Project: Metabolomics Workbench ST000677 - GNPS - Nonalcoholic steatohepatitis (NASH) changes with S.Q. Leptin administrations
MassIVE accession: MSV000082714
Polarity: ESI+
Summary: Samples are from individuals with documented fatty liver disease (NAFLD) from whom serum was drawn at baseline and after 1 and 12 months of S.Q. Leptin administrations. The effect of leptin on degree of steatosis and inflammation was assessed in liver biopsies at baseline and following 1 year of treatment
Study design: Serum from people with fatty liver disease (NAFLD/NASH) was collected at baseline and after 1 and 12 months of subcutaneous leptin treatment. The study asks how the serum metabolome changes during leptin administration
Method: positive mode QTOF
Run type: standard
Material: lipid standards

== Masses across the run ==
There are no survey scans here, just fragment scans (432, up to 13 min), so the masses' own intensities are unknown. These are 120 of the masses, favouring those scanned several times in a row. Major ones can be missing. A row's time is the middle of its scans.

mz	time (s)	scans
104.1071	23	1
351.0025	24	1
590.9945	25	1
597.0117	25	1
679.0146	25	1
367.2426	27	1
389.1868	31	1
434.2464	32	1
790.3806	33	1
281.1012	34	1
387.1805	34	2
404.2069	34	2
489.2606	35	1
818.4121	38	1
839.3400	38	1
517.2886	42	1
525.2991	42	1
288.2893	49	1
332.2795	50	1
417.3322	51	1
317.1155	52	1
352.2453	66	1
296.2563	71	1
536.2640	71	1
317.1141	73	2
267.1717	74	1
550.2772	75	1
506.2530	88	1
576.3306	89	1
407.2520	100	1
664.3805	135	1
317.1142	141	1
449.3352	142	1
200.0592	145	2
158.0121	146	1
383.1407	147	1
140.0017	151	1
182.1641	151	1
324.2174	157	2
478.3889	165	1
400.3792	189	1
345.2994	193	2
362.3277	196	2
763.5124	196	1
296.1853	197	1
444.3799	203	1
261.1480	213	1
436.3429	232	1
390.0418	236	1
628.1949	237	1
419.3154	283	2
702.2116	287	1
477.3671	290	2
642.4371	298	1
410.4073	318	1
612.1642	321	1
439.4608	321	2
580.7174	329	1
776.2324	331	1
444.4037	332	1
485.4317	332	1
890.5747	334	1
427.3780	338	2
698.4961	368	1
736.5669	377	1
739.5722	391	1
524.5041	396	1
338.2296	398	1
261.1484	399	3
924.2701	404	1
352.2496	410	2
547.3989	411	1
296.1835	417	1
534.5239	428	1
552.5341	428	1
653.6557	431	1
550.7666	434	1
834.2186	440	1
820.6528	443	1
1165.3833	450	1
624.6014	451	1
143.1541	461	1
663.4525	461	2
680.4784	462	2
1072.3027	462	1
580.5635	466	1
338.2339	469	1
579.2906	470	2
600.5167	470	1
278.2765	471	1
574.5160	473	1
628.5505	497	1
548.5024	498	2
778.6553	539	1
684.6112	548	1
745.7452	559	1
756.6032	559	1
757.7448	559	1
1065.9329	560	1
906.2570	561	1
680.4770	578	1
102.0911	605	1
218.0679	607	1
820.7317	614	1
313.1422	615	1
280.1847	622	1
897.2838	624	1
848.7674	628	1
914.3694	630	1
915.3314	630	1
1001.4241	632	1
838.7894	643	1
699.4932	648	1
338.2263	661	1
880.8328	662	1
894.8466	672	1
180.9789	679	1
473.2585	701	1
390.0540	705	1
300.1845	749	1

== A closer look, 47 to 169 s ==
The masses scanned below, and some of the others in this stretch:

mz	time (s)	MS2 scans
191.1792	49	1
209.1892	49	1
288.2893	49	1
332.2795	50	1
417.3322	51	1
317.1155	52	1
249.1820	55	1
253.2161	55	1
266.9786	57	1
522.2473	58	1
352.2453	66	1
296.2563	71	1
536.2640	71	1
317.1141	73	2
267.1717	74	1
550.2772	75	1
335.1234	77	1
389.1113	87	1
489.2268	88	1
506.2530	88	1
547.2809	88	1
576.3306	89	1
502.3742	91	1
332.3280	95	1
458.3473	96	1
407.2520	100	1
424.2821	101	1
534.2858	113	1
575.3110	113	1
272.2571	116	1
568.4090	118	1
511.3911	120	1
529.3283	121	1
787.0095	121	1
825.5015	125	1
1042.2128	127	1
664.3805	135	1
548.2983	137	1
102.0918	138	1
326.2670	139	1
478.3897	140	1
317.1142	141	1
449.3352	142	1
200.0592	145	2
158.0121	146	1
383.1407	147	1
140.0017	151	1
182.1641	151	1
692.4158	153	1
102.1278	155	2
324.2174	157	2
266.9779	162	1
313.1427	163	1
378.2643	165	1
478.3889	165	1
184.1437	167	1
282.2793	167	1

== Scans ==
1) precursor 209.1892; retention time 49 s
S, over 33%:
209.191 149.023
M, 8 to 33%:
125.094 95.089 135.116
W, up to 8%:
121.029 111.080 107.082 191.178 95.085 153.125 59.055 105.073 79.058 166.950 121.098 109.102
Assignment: Ion C14H25O+, likely [M+H]+ of C14H24O; structure open.

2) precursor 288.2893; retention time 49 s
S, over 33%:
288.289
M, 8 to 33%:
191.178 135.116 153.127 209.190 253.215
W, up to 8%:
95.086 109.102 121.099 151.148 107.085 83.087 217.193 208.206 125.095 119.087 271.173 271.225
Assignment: Ranked ion formulas (unconfirmed): C17H38NO2+ 0.14. Small ions: 83.087 C6H11+.

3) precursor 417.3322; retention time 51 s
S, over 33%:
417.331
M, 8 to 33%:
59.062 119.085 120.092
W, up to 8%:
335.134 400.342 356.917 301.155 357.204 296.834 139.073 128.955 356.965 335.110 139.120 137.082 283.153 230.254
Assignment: Best ion formula, uncertain: C22H45N2O5+. Another ion of the same compound would help confirm this.

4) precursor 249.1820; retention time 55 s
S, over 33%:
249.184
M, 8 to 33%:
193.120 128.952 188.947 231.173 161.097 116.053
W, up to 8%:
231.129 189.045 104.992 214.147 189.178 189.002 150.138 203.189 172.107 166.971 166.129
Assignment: Mass differences fit H2O to 231.173, C4H8 to 193.120.

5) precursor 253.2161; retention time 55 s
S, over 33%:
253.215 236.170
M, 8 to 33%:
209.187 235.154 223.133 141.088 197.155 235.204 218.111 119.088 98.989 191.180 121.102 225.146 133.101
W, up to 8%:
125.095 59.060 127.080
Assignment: Best ion formula, uncertain: C16H29O2+.

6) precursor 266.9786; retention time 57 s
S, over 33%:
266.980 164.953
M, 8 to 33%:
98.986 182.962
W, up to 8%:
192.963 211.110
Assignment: Reads as inorganic or metal-containing ion.

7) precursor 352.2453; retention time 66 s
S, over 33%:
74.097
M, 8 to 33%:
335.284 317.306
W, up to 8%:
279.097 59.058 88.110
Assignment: Ranked ion formulas (unconfirmed): C20H34NO4+ 0.20. Small ions: 74.097 C4H12N+.

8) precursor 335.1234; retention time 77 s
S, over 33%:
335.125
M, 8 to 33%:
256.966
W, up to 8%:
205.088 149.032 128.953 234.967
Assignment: Composition C19H20NaO4+; not identified further. Another ion of the same compound would help confirm this.

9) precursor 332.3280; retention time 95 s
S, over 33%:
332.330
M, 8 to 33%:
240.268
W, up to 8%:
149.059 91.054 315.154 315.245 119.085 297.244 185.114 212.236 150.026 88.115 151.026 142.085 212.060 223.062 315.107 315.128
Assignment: Best ion formula, uncertain: C23H42N+. A better scan would help confirm this.

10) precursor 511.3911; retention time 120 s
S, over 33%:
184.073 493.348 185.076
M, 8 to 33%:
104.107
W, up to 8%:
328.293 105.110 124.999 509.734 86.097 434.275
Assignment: Best ion formula, uncertain: C25H56N2O6P+. A better scan would help confirm this.
Peaks:
- 104.107: C5H14NO+

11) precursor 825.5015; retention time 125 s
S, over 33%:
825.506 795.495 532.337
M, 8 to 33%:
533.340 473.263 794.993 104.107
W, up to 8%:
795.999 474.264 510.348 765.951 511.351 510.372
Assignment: Mass differences fit CH2O to 795.495. Small ions: 104.107 C5H14NO+. Often a marker: 104.107 (choline); isomers are possible.

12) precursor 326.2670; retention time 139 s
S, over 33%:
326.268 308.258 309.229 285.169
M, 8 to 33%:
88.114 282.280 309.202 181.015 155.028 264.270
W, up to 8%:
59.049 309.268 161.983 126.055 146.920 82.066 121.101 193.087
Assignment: Mass differences fit H2O to 308.258. Small ions: 82.066 C5H8N+, 59.049 C3H7O+.

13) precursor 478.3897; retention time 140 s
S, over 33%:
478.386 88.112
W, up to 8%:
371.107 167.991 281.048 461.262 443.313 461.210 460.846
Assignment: Ranked ion formulas (unconfirmed): C29H52NO4+ 0.15. Small ions: 88.112 C5H14N+.

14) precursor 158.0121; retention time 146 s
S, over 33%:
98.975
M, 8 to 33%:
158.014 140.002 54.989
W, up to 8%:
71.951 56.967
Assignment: Reads as inorganic or metal-containing ion.

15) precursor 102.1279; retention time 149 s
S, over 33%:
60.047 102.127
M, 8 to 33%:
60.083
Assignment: Best ion formula, uncertain: C6H16N+.

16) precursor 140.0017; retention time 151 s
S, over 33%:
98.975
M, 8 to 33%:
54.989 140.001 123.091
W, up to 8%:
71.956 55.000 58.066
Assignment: Reads as inorganic or metal-containing ion.

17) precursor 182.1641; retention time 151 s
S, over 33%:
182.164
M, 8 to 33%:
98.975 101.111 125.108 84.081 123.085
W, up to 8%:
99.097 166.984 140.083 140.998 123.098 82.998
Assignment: Small ions: 125.108 C7H13N2+, 84.081 C5H10N+. Often a marker: 84.081 (lysine or pipecolate immonium); isomers are possible.

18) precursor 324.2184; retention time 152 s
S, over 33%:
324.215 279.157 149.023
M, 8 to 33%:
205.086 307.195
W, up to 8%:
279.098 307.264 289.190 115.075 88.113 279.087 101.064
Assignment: Best ion formula, uncertain: C18H30NO4+. A better scan would help confirm this.
Peaks:
- 88.113: C5H14N+
- 115.075: C6H11O2+
- 149.023: C8H5O3+
- 279.157: C16H23O4+ (loss of C2H7N)
- 324.215: precursor

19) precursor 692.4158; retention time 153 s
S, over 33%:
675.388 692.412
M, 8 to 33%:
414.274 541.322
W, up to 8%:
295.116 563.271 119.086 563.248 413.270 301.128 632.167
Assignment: Mass differences fit NH3 to 675.388. Small ions: 119.086 C9H11+.

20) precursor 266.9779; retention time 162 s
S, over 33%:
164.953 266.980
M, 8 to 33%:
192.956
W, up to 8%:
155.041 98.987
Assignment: Reads as inorganic or metal-containing ion.

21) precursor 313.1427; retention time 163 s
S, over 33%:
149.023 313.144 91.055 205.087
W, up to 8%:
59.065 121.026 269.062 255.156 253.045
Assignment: [M+H]+ of C19H20O4; probably Benzyl butyl phthalate, CCCCOC(=O)c1ccccc1C(=O)OCc1ccccc1 or a near isomer. Class: Benzene and substituted derivatives.
Possible structures for C19H20O4 [M+H]+ (probability):
- Benzyl butyl phthalate, CCCCOC(=O)c1ccccc1C(=O)OCc1ccccc1 (0.45)
- other (0.55)
Peaks:
- 91.055: C7H7+
- 149.023: C8H5O3+ (loss of C11H16O)
- 205.087: C12H13O3+ (loss of C7H8O)
- 313.144: precursor

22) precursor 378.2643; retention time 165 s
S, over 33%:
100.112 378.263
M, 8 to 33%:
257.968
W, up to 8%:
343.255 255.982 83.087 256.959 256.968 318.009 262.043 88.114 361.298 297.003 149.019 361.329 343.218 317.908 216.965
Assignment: Ion C22H36NO4+, likely [M+H]+ of C22H35NO4; structure open. Class: Benzene and substituted derivatives. A better scan would help confirm this.
Possible structures for C22H35NO4 [M+H]+ (probability):
- CCCCCCCCOC(=O)c1ccccc1C(=O)OCCN(CC)CC (0.14)
- other (0.86)
Peaks:
- 83.087: C6H11+
- 100.112: C6H14N+
- 378.263: precursor

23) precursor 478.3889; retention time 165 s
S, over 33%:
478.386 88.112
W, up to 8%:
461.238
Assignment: Best ion formula, uncertain: C29H52NO4+.
Peaks:
- 88.112: C5H14N+
- 478.386: precursor

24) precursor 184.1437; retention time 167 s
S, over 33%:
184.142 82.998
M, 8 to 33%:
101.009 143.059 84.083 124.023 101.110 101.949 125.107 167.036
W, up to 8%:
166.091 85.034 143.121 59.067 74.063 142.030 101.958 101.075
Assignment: Best ion formula, uncertain: C9H18N3O+. Another ion of the same compound would help confirm this.

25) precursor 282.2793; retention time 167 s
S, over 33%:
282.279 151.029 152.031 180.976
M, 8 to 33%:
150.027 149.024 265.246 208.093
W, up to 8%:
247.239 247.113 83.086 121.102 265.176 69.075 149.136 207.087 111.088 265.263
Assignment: Best ion formula, uncertain: C18H36NO+. A better scan would help confirm this. Much of the strong signal is not assigned to this ion.

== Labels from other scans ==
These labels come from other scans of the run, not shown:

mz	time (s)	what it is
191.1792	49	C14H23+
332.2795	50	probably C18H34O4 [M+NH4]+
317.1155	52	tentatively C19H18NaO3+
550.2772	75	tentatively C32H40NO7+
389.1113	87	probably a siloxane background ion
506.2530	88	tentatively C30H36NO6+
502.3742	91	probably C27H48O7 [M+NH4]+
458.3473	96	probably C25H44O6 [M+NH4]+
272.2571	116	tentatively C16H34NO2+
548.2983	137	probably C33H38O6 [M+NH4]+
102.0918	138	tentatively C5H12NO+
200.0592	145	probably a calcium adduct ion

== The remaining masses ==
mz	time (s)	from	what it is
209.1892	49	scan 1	probably C14H24O [M+H]+
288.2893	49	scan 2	unlabelled
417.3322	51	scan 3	tentatively C22H45N2O5+
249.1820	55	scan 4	unlabelled
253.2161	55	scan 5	tentatively C16H29O2+
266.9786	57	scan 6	probably an inorganic or metal-containing ion
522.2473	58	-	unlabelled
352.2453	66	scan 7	unlabelled
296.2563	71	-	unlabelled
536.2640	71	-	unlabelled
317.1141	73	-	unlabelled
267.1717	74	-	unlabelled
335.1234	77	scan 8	probably C19H20NaO4+
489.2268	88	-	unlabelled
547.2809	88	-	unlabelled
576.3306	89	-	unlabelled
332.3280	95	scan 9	tentatively C23H42N+
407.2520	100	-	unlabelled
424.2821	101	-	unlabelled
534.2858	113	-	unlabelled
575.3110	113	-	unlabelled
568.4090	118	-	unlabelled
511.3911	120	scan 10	tentatively C25H56N2O6P+
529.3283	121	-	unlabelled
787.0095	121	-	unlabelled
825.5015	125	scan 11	unlabelled
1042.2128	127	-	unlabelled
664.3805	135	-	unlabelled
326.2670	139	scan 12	unlabelled
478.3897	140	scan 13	unlabelled
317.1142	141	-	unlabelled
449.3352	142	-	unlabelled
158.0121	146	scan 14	probably an inorganic or metal-containing ion
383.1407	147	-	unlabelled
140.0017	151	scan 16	probably an inorganic or metal-containing ion
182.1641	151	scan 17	unlabelled
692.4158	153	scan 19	unlabelled
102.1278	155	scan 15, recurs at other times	tentatively C6H16N+ (perhaps background, or a peak's tail)
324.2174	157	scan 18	tentatively C18H30NO4+
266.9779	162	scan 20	probably an inorganic or metal-containing ion
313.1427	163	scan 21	likely Benzyl butyl phthalate or an isomer, C19H20O4 [M+H]+, usually a lab contaminant
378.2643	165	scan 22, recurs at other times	probably C22H35NO4 [M+H]+ (perhaps background, or a peak's tail)
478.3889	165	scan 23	tentatively C29H52NO4+
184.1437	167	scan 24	tentatively C9H18N3O+
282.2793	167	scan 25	tentatively C18H36NO+ (the spectrum may be mixed)